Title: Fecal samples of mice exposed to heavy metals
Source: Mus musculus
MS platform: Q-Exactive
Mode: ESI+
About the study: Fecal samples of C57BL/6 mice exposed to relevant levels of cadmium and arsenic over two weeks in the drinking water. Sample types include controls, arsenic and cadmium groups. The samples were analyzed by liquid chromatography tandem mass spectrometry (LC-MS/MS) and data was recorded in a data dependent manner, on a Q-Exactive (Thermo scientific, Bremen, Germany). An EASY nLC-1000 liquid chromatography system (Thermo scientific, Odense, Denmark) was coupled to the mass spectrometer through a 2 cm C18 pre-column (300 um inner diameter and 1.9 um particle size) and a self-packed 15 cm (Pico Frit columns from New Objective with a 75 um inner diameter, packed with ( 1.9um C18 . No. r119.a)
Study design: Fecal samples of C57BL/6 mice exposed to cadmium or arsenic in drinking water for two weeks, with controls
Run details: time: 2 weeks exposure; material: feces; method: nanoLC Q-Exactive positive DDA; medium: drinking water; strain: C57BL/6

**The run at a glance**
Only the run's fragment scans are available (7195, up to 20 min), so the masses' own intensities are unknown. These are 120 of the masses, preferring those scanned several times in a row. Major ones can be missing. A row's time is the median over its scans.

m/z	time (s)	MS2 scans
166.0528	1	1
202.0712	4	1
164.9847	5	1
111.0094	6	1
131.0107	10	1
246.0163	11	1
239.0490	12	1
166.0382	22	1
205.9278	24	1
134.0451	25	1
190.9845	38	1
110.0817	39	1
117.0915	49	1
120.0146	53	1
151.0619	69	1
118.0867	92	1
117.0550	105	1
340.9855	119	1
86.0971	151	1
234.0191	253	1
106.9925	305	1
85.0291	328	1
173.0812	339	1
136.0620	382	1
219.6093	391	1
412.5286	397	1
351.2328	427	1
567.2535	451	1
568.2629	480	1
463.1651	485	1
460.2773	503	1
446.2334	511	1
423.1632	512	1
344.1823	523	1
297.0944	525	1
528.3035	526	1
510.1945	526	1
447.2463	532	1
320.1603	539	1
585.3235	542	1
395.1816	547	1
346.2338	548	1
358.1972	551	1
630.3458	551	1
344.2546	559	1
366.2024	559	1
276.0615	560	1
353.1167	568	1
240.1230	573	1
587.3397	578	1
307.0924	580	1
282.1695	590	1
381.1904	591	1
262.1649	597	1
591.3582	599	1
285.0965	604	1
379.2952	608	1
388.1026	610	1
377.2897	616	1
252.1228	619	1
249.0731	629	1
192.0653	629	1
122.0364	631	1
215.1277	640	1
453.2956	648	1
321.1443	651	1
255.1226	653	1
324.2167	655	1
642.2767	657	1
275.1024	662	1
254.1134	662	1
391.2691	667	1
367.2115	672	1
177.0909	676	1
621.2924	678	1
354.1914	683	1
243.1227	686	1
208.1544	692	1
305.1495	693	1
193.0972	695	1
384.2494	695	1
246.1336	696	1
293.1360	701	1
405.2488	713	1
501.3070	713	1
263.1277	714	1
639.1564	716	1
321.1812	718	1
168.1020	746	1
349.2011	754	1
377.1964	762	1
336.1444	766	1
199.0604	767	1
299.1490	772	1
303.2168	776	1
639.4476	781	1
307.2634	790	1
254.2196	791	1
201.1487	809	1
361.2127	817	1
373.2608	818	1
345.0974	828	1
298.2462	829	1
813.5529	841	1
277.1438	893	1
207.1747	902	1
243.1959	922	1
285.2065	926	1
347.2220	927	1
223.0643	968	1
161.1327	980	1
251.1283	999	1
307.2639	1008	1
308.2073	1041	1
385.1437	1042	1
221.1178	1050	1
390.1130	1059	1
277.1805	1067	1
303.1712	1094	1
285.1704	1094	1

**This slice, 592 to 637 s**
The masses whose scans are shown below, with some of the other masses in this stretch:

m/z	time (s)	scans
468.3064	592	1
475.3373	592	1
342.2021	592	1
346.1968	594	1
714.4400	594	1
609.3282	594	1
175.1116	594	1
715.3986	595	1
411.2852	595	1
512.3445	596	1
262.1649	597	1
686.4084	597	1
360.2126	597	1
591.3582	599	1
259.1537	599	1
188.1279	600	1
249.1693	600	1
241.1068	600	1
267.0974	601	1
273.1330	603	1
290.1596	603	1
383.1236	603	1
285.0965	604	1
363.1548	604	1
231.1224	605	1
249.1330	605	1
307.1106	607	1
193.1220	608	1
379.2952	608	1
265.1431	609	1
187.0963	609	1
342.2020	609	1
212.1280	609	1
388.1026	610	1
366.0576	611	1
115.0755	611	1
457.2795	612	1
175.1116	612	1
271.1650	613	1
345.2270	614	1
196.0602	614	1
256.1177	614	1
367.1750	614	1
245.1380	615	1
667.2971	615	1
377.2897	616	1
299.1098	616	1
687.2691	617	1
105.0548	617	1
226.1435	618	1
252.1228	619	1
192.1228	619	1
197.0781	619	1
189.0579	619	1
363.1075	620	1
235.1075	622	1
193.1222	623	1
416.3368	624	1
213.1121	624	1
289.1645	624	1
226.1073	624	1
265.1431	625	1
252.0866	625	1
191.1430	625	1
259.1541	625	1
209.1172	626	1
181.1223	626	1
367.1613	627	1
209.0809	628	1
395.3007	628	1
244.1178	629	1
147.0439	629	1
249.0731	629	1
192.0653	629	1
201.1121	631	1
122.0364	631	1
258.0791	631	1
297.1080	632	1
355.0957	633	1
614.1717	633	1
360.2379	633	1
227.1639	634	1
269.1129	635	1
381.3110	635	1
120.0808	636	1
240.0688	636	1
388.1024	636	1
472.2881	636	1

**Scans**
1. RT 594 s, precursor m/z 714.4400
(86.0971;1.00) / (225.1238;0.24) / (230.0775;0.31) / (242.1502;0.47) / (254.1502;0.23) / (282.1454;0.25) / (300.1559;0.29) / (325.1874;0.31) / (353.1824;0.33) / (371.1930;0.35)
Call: By mass alone: 86.0971 C5H12N+. Possible markers: 86.0971 (leucine or isoleucine immonium).

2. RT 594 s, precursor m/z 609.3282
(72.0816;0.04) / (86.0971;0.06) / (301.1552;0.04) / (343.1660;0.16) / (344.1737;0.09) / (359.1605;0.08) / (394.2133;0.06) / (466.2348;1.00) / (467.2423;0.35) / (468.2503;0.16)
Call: C33H45N4O7+; most likely C33H44N4O7 as [M+H]+. No structure assigned. (p = 0.98).
Peak assignments:
72.0816: C4H10N+
86.0971: C5H12N+
301.1552: C17H21N2O3+
343.1660: C19H23N2O4+
344.1737: C16H26NO7+
359.1605: C19H23N2O5+
394.2133: C23H28N3O3+
466.2348: C26H32N3O5+ loss of C7H13NO2
467.2423: C28H35O6+ loss of C5H10N4O
468.2503: C26H34N3O5+ loss of C7H11NO2

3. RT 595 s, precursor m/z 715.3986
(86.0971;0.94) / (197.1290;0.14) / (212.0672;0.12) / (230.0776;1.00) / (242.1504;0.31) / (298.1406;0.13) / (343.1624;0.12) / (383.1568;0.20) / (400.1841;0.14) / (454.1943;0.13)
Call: C31H55N8O11+; most likely C31H54N8O11 as [M+H]+. No structure assigned. (p = 0.99). Class: Carboxylic acids and derivatives.
Peak assignments:
86.0971: C5H12N+
197.1290: C10H17N2O2+
212.0672: C8H10N3O4+
230.0776: C8H12N3O5+
242.1504: C11H20N3O3+
298.1406: C13H20N3O5+
454.1943: C19H28N5O8+

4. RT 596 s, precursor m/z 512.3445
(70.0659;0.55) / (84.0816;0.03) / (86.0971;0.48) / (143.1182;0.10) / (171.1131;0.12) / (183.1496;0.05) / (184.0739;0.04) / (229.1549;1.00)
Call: The ion is C25H46N5O6+. (p = 0.99).
Peak assignments:
70.0659: C4H8N+
86.0971: C5H12N+
143.1182: C7H15N2O+
171.1131: C8H15N2O2+
183.1496: C10H19N2O+
229.1549: C11H21N2O3+

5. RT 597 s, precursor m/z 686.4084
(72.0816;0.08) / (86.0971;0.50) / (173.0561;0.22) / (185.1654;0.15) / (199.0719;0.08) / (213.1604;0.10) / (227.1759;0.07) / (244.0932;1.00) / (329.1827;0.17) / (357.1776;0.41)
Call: C31H56N7O10+; most likely C31H55N7O10 as [M+H]+. No structure assigned. (p = 0.97).
Peak assignments:
72.0816: C4H10N+
86.0971: C5H12N+
173.0561: C6H9N2O4+
185.1654: C10H21N2O+
199.0719: C8H11N2O4+
213.1604: C11H21N2O2+
227.1759: C12H23N2O2+
244.0932: C9H14N3O5+

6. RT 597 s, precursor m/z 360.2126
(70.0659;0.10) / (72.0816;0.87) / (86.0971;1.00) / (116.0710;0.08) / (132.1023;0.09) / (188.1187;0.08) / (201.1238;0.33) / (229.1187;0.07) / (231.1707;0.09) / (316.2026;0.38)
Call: C16H30N3O6+; most likely C16H29N3O6 as [M+H]+. No structure assigned. (p = 0.95).
Peak assignments:
70.0659: C4H8N+
72.0816: C4H10N+
86.0971: C5H12N+
116.0710: C5H10NO2+
132.1023: C6H14NO2+
188.1187: C11H14N3+
201.1238: C9H17N2O3+ loss of C7H13NO3
229.1187: C10H17N2O4+ loss of C6H13NO2
231.1707: C11H23N2O3+ loss of C5H7NO3

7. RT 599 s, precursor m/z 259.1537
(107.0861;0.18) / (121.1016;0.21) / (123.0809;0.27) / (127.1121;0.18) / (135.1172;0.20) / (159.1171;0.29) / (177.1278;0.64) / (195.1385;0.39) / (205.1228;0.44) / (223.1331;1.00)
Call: C13H23O5+; most likely C13H22O5 as [M+H]+. No structure assigned. (p = 0.97).
Peak assignments:
107.0861: C8H11+ loss of C5H12O5
121.1016: C9H13+ loss of C4H10O5
123.0809: C8H11O+ loss of C5H12O4
127.1121: C8H15O+ loss of C5H8O4
135.1172: C10H15+ loss of C3H8O5
159.1171: C12H15+
177.1278: C12H17O+
195.1385: C12H19O2+ loss of CH2O2 + H2O
205.1228: C13H17O2+ loss of 3 H2O
223.1331: C13H19O3+ loss of 2 H2O

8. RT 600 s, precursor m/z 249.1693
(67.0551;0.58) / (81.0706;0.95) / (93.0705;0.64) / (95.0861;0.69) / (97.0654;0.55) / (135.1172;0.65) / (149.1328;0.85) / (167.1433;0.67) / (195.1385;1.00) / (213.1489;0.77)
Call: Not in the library, but it fragments like Dodecanedioic acid (O=C(O)CCCCCCCCCCC(=O)O) offset by +18.0106 = +H2O. (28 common, 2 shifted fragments) That gives C12H25O5+. The formula is firmer than the structure.
Peak assignments:
67.0551: C5H7+
81.0706: C6H9+
93.0705: C7H9+
95.0861: C7H11+
97.0654: C6H9O+
135.1172: C10H15+
149.1328: C11H17+
167.1433: C11H19O+
195.1385: C12H19O2+ loss of 3 H2O
213.1489: C12H21O3+ loss of 2 H2O

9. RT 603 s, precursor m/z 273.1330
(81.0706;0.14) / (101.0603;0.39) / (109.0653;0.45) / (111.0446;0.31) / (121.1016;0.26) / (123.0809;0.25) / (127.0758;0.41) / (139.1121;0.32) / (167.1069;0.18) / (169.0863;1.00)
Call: The ion is C13H21O6+. Another ion of the same compound would help confirm this. (p = 0.94).
Peak assignments:
81.0706: C6H9+ loss of C7H12O6
101.0603: C5H9O2+ loss of C8H12O4
109.0653: C7H9O+ loss of C6H12O5
111.0446: C6H7O2+ loss of C7H14O4
121.1016: C9H13+ loss of C4H8O6
123.0809: C8H11O+ loss of C5H10O5
127.0758: C7H11O2+ loss of C6H10O4
139.1121: C9H15O+ loss of C4H6O5
167.1069: C10H15O2+ loss of C3H6O4
169.0863: C9H13O3+ loss of C4H8O3

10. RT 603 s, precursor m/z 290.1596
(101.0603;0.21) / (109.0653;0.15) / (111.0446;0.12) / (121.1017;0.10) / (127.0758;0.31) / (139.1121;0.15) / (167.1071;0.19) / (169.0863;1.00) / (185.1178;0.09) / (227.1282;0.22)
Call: The ion is C13H24NO6+. (p = 0.98).
Peak assignments:
101.0603: C5H9O2+ loss of C8H15NO4
109.0653: C7H9O+ loss of C6H15NO5
111.0446: C6H7O2+ loss of C7H17NO4
121.1017: C9H13+ loss of C4H11NO6
127.0758: C7H11O2+ loss of C6H13NO4
139.1121: C9H15O+ loss of C4H9NO5
167.1071: C10H15O2+ loss of C3H9NO4
169.0863: C9H13O3+ loss of C4H11NO3
185.1178: C10H17O3+ loss of C3H7NO3
227.1282: C12H19O4+ loss of CH5NO2

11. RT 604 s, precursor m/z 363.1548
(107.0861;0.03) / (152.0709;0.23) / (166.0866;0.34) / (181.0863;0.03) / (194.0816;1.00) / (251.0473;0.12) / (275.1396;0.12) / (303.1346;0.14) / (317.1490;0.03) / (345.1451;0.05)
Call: Best ion formula, uncertain: C18H23N2O6+. (p = 0.50).
Peak assignments:
152.0709: C8H10NO2+
166.0866: C9H12NO2+ loss of C9H11NO4
194.0816: C10H12NO3+ loss of C8H11NO3
275.1396: C15H19N2O3+ loss of C3H4O3
303.1346: C16H19N2O4+ loss of C2H4O2
345.1451: C18H21N2O5+ loss of H2O

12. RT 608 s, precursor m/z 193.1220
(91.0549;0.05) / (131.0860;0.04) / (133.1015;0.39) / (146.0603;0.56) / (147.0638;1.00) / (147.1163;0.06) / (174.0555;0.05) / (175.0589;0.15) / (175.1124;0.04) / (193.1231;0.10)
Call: Best ion formula, uncertain: C12H17O2+. Much of the strong signal is not assigned to this ion.

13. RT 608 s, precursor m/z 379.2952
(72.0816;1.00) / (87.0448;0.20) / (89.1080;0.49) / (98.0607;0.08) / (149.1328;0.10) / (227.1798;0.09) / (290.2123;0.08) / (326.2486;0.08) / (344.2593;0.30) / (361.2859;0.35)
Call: Best ion formula, uncertain: C22H39N2O3+. (p = 0.83).
Peak assignments:
72.0816: C4H10N+
87.0448: C4H7O2+
89.1080: C4H13N2+
98.0607: C5H8NO+
149.1328: C11H17+
290.2123: C18H28NO2+ loss of C4H11NO
326.2486: C22H32NO+ loss of 2 H2O + NH3
344.2593: C22H34NO2+ loss of H2O + NH3
361.2859: C22H37N2O2+ loss of H2O

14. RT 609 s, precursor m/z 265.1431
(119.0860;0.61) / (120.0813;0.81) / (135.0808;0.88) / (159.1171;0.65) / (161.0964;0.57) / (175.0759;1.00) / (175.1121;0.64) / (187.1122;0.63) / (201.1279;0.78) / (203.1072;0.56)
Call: Precursor loses CH2O2 + H2O to 201.1279, C6H10O4 to 119.0860. By mass alone: 159.1171 C12H15+, 120.0813 C8H10N+, 119.0860 C9H11+. Possible markers: 120.0813 (phenylalanine immonium).

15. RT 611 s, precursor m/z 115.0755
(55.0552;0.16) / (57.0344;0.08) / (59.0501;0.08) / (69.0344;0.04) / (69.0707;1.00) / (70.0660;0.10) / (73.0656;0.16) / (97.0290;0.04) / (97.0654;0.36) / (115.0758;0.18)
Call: Precursor loses H2O to 97.0654, C2H2O to 73.0656, CH2O2 to 69.0707, C2H4O2 to 55.0552. By mass alone: 73.0656 C4H9O+, 70.0660 C4H8N+, 69.0707 C5H9+, 59.0501 C3H7O+, 57.0344 C3H5O+, 55.0552 C4H7+.

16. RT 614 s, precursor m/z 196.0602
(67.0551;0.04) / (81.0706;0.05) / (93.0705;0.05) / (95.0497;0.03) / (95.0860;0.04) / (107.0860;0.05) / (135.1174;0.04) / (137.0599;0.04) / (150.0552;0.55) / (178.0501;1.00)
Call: C9H10NO4+; most likely C9H9NO4 as [M+H]+. No structure assigned. (p = 0.93).
Candidates for C9H9NO4 [M+H]+, with the chance of each:
0.43 2-Hydroxy-7-methoxy-2H-1,4-benzoxazin-3(4H)-one, COc1ccc2c(c1)OC(O)C(=O)N2
0.57 other
Peak assignments:
81.0706: C6H9+ loss of C3HNO4
93.0705: C7H9+ loss of C2HNO4
150.0552: C8H8NO2+ loss of CH2O2
178.0501: C9H8NO3+ loss of H2O

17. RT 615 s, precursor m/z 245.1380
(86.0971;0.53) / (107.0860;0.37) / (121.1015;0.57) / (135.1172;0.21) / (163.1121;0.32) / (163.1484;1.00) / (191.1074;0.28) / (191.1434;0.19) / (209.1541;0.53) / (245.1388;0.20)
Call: Precursor loses 3 H2O to 191.1074. By mass alone: 135.1172 C10H15+, 121.1015 C9H13+, 107.0860 C8H11+, 86.0971 C5H12N+. Possible markers: 86.0971 (leucine or isoleucine immonium).

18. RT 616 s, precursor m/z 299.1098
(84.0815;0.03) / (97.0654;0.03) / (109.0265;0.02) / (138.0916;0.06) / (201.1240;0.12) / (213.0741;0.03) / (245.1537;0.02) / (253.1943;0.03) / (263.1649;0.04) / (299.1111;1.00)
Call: By mass alone: 84.0815 C5H10N+. Possible markers: 84.0815 (lysine or pipecolate immonium).

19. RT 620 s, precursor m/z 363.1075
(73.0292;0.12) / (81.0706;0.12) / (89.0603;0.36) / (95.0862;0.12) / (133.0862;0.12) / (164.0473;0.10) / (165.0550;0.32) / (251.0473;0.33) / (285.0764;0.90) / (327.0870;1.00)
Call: C18H19O8+; most likely C18H18O8 as [M+H]+. No structure assigned. (p = 0.79).
Peak assignments:
73.0292: C3H5O2+
81.0706: C6H9+
89.0603: C4H9O2+
95.0862: C7H11+
133.0862: C6H13O3+
165.0550: C9H9O3+ loss of C9H10O5
285.0764: C16H13O5+ loss of C2H6O3
327.0870: C18H15O6+ loss of 2 H2O

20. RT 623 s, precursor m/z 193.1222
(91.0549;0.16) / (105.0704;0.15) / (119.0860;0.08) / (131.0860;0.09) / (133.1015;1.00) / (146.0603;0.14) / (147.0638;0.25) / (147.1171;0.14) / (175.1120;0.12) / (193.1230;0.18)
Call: [M+H-H2O]+ of C12H18O3, probably Jasmonic acid, CCC=CCC1C(=O)CCC1CC(=O)O. (p = 0.74).
Candidates for C12H18O3 [M+H-H2O]+, with the chance of each:
0.74 Jasmonic acid, CCC=CCC1C(=O)CCC1CC(=O)O
0.26 other
Peak assignments:
91.0549: C7H7+ loss of C5H10O2
105.0704: C8H9+ loss of C4H8O2
119.0860: C9H11+ loss of C3H6O2
131.0860: C10H11+ loss of C2H6O2
133.1015: C10H13+ loss of C2H4O2
147.1171: C11H15+ loss of CH2O2
175.1120: C12H15O+ loss of H2O
193.1230: C12H17O2+ (precursor)

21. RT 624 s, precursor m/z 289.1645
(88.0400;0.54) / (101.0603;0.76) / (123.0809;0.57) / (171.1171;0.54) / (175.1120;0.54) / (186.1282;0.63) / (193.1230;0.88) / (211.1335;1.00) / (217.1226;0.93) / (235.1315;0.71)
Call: By mass alone: 88.0400 C3H6NO2+.

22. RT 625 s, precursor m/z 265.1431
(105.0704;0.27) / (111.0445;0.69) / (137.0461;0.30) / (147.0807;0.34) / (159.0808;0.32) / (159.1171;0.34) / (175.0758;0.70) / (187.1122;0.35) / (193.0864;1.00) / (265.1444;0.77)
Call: The ion is C15H21O4+. A better scan would help confirm this. (p = 0.97).
Peak assignments:
105.0704: C8H9+ loss of C7H12O4
111.0445: C6H7O2+ loss of C9H14O2
147.0807: C10H11O+ loss of C5H10O3
159.0808: C11H11O+ loss of C4H10O3
159.1171: C12H15+ loss of C3H6O4
175.0758: C11H11O2+ loss of C4H10O2
187.1122: C13H15O+ loss of C2H6O3
193.0864: C11H13O3+ loss of C4H8O
265.1444: C15H21O4+ (precursor)

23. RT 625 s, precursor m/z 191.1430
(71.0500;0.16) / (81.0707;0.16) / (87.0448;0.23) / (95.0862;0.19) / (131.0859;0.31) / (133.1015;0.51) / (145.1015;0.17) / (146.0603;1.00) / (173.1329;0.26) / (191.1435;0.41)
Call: The ion is C13H19O+. (p = 0.97).
Peak assignments:
71.0500: C4H7O+ loss of C9H12
81.0707: C6H9+ loss of C7H10O
95.0862: C7H11+ loss of C6H8O
131.0859: C10H11+ loss of C3H8O
133.1015: C10H13+ loss of C3H6O
145.1015: C11H13+ loss of C2H6O
173.1329: C13H17+ loss of H2O
191.1435: C13H19O+ (precursor)

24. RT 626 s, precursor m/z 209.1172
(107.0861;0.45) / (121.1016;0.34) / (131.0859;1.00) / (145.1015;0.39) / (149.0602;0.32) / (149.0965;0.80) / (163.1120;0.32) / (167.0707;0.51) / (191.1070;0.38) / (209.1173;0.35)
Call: Tentatively 12-hydroxyjasmonic acid, O=C(O)CC1CCC(=O)C1CC=CCCO or a related isomer (C12H18O4, [M+H-H2O]+). (p = 0.63).
Candidates for C12H18O4 [M+H-H2O]+, with the chance of each:
0.22 12-hydroxyjasmonic acid, O=C(O)CC1CCC(=O)C1CC=CCCO
0.06 4'-hydroxyjasmonic acid, CC(O)C=CCC1C(=O)CCC1CC(=O)O
0.72 other
Peak assignments:
107.0861: C8H11+ loss of C4H6O3
121.1016: C9H13+ loss of C3H4O3
131.0859: C10H11+ loss of C2H6O3
145.1015: C11H13+ loss of CH2O2 + H2O
149.0602: C9H9O2+ loss of C3H8O
149.0965: C10H13O+ loss of C2H4O2
163.1120: C11H15O+ loss of CH2O2
167.0707: C9H11O3+ loss of C3H6
191.1070: C12H15O2+ loss of H2O
209.1173: C12H17O3+ (precursor)

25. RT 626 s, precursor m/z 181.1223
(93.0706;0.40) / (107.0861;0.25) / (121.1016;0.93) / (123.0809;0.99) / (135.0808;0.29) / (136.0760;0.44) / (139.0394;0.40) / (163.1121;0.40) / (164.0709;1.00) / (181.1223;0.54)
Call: The ion is C11H17O2+. (p = 1.00).
Candidates for C11H16O2 [M+H]+, with the chance of each:
0.26 Dihydroactinidiolide, CC1(C)CCCC2(C)OC(=O)C=C12
0.04 4,4,7a-trimethyl-3a,7-dihydro-3H-1-benzofuran-2-one, CC1(C)C=CCC2(C)OC(=O)CC12
0.04 7E,10-undecadien-4-olide, C=CCC=CCCC1CCC(=O)O1
0.66 other
Peak assignments:
93.0706: C7H9+ loss of C4H8O2
107.0861: C8H11+ loss of C3H6O2
121.1016: C9H13+ loss of C2H4O2
123.0809: C8H11O+ loss of C3H6O
135.0808: C9H11O+ loss of C2H6O
163.1121: C11H15O+ loss of H2O
181.1223: C11H17O2+ (precursor)

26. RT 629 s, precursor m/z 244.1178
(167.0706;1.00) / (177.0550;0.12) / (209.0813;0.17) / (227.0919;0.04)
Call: C11H18NO5+; most likely C11H14O5 as [M+NH4]+. No structure assigned. (p = 0.99).
Candidates for C11H14O5 [M+NH4]+, with the chance of each:
0.10 3-(3-methylfuran-2,5-diyl)-dipropionic acid, Cc1cc(CCC(=O)O)oc1CCC(=O)O
0.90 other
Peak assignments:
167.0706: C9H11O3+ loss of C2H7NO2
177.0550: C10H9O3+
209.0813: C11H13O4+ loss of H2O + NH3

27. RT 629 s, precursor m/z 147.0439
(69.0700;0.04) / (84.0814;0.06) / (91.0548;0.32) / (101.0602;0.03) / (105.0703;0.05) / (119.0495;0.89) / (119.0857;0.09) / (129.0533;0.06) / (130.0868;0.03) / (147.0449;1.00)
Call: The ion is C9H7O2+. May be an in-source fragment. (p = 1.00).
Peak assignments:
91.0548: C7H7+ loss of C2O2
119.0495: C8H7O+ loss of CO
147.0449: C9H7O2+ (precursor)

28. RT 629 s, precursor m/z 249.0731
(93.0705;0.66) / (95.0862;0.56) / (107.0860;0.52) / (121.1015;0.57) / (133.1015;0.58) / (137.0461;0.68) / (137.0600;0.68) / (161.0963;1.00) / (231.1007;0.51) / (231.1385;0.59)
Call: Appears at about the same time as scan 26, and together they fit one molecule, C11H14O5, as [M+NH4]+ there and [M+Na]+ here. That would make the ion C11H14NaO5+.
Peak assignments:
93.0705: C7H9+ loss of C4H5NaO5
95.0862: C7H11+ loss of C4H3NaO5
107.0860: C8H11+ loss of C3H3NaO5
121.1015: C9H13+ loss of C2HNaO5
137.0600: C8H9O2+ loss of C3H5NaO3

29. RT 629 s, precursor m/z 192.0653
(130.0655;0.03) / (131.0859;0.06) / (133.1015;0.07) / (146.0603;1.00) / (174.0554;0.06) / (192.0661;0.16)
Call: C10H10NO3+; most likely C10H9NO3 as [M+H]+. No structure assigned. A better scan would help confirm this. (p = 0.91).
Candidates for C10H9NO3 [M+H]+, with the chance of each:
0.39 5-hydroxyindole-3-acetic acid, O=C(O)Cc1c[nH]c2ccc(O)cc12
0.11 (2-oxo-2,3-dihydro-1H-indol-3-yl)acetic acid, O=C(O)CC1C(O)=Nc2ccccc21
0.50 other
Peak assignments:
146.0603: C9H8NO+ loss of CH2O2
174.0554: C10H8NO2+ loss of H2O
192.0661: C10H10NO3+ (precursor)

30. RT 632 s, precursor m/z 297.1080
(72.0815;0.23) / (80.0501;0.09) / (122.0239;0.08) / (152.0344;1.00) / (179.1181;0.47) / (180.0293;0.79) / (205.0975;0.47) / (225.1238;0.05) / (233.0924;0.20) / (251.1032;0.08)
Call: C13H17N2O6+; most likely C13H16N2O6 as [M+H]+. No structure assigned. (p = 1.00).
Peak assignments:
72.0815: C4H10N+
80.0501: C5H6N+
122.0239: C6H4NO2+ loss of C7H13NO4
152.0344: C7H6NO3+ loss of C6H11NO3
179.1181: C10H15N2O+ loss of C3H2O5
180.0293: C8H6NO4+ loss of C5H11NO2
205.0975: C11H13N2O2+ loss of C2H4O4
225.1238: C11H17N2O3+ loss of C2O3
233.0924: C12H13N2O3+ loss of CH2O2 + H2O
251.1032: C12H15N2O4+ loss of CH2O2

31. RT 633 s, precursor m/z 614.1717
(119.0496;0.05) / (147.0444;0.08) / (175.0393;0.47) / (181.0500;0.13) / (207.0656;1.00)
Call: C26H32NO16+; most likely C26H28O16 as [M+NH4]+. No structure assigned. (p = 0.99).
Peak assignments:
119.0496: C8H7O+
147.0444: C9H7O2+
175.0393: C10H7O3+
181.0500: C9H9O4+
207.0656: C11H11O4+

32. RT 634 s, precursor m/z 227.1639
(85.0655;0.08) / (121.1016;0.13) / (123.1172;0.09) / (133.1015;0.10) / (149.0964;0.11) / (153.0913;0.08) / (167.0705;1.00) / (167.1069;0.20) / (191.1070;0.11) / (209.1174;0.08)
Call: C13H23O3+; most likely C13H22O3 as [M+H]+. No structure assigned. Much of the strong signal is not assigned to this ion.

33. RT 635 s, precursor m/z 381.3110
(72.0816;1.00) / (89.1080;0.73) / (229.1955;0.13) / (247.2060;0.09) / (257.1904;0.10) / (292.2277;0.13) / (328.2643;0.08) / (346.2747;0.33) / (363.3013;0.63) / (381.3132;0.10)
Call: C22H41N2O3+; most likely C22H40N2O3 as [M+H]+. No structure assigned. (p = 0.81).
Candidates for C22H40N2O3 [M+H]+, with the chance of each:
0.11 CCCCCC(O)C=CC1CCC(=O)C1CCCCC(=O)NCCCCN (in silico)
0.89 other
Peak assignments:
72.0816: C4H10N+
89.1080: C4H13N2+
247.2060: C17H27O+ loss of C5H14N2O2
292.2277: C18H30NO2+ loss of C4H11NO
328.2643: C22H34NO+ loss of 2 H2O + NH3
346.2747: C22H36NO2+ loss of H2O + NH3
363.3013: C22H39N2O2+ loss of H2O
381.3132: C22H41N2O3+ (precursor)

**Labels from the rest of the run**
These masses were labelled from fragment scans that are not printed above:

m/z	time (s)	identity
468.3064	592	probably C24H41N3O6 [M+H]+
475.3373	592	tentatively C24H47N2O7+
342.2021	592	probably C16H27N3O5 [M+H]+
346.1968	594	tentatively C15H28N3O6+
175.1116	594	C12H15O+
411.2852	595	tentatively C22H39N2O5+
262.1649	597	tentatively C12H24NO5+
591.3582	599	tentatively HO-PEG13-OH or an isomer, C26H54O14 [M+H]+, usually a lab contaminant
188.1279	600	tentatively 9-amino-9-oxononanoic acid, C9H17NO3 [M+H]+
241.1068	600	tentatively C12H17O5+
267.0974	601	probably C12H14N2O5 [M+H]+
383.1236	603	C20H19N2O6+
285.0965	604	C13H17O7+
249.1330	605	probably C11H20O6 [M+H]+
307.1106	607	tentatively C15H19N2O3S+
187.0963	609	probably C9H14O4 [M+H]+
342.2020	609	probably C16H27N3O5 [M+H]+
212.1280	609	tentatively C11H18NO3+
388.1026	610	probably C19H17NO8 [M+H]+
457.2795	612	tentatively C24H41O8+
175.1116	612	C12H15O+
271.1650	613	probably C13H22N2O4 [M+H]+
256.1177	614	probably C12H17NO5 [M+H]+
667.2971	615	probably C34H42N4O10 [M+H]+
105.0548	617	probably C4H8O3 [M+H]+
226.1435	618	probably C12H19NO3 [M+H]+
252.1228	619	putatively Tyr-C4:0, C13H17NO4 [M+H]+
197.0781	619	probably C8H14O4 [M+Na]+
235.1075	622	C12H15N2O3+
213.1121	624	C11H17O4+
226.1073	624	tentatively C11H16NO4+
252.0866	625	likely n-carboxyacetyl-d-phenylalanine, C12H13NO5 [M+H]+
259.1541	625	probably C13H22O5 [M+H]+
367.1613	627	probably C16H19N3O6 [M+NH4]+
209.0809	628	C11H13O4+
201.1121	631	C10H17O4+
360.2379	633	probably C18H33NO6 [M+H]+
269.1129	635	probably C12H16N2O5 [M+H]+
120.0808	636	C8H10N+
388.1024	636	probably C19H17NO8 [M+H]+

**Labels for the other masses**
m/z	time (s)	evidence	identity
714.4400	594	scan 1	not assigned
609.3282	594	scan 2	probably C33H44N4O7 [M+H]+
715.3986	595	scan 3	probably C31H54N8O11 [M+H]+
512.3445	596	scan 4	C25H46N5O6+
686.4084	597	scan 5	probably C31H55N7O10 [M+H]+
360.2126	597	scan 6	probably C16H29N3O6 [M+H]+
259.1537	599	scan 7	probably C13H22O5 [M+H]+
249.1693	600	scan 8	C12H25O5+
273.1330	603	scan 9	probably C13H21O6+
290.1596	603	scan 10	C13H24NO6+
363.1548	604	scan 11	tentatively C18H23N2O6+
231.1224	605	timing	probably [M+H-H2O]+ of the molecule that gives 249.1330 (C11H20O6)
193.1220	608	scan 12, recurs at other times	tentatively C12H17O2+ (the spectrum may be mixed) (perhaps background, or a peak's tail)
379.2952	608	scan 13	tentatively C22H39N2O3+
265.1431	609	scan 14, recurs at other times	not assigned (perhaps background, or a peak's tail)
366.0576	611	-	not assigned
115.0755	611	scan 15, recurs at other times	not assigned (perhaps background, or a peak's tail)
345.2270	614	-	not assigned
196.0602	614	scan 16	probably C9H9NO4 [M+H]+
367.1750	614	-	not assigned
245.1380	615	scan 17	not assigned
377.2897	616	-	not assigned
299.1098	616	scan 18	not assigned
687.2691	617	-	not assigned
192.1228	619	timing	probably [M+NH4]+ of the molecule that gives 197.0781 (C8H14O4)
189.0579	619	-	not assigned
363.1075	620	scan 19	probably C18H18O8 [M+H]+
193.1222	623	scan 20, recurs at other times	likely Jasmonic acid, C12H18O3 [M+H-H2O]+ (perhaps background, or a peak's tail)
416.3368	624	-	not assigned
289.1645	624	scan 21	not assigned
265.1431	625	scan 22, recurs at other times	probably C15H21O4+ (perhaps background, or a peak's tail)
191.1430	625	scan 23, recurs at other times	C13H19O+ (perhaps background, or a peak's tail)
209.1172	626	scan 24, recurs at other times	tentatively 12-hydroxyjasmonic acid or an isomer, C12H18O4 [M+H-H2O]+ (perhaps background, or a peak's tail)
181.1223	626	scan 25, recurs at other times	C11H17O2+ (perhaps background, or a peak's tail)
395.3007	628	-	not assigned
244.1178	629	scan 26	probably C11H14O5 [M+NH4]+
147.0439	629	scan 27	C9H7O2+
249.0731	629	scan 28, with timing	probably [M+Na]+ of the molecule that gives 244.1178 (C11H14O5)
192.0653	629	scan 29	probably C10H9NO3 [M+H]+
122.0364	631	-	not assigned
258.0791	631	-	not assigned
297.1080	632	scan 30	probably C13H16N2O6 [M+H]+
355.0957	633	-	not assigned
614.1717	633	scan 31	probably C26H28O16 [M+NH4]+
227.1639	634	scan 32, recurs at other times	probably C13H22O3 [M+H]+ (the spectrum may be mixed) (perhaps background, or a peak's tail)
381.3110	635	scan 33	probably C22H40N2O3 [M+H]+
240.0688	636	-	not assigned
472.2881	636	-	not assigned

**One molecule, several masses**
- At 605 s, 2 masses probably come from one molecule, C11H20O6: 249.1330 [M+H]+ and 231.1224 [M+H-H2O]+.
- At 619 s, 2 masses probably come from one molecule, C8H14O4: 197.0781 [M+Na]+ and 192.1228 [M+NH4]+.
- At 629 s, 2 masses probably come from one molecule, C11H14O5: 244.1178 [M+NH4]+ and 249.0731 [M+Na]+.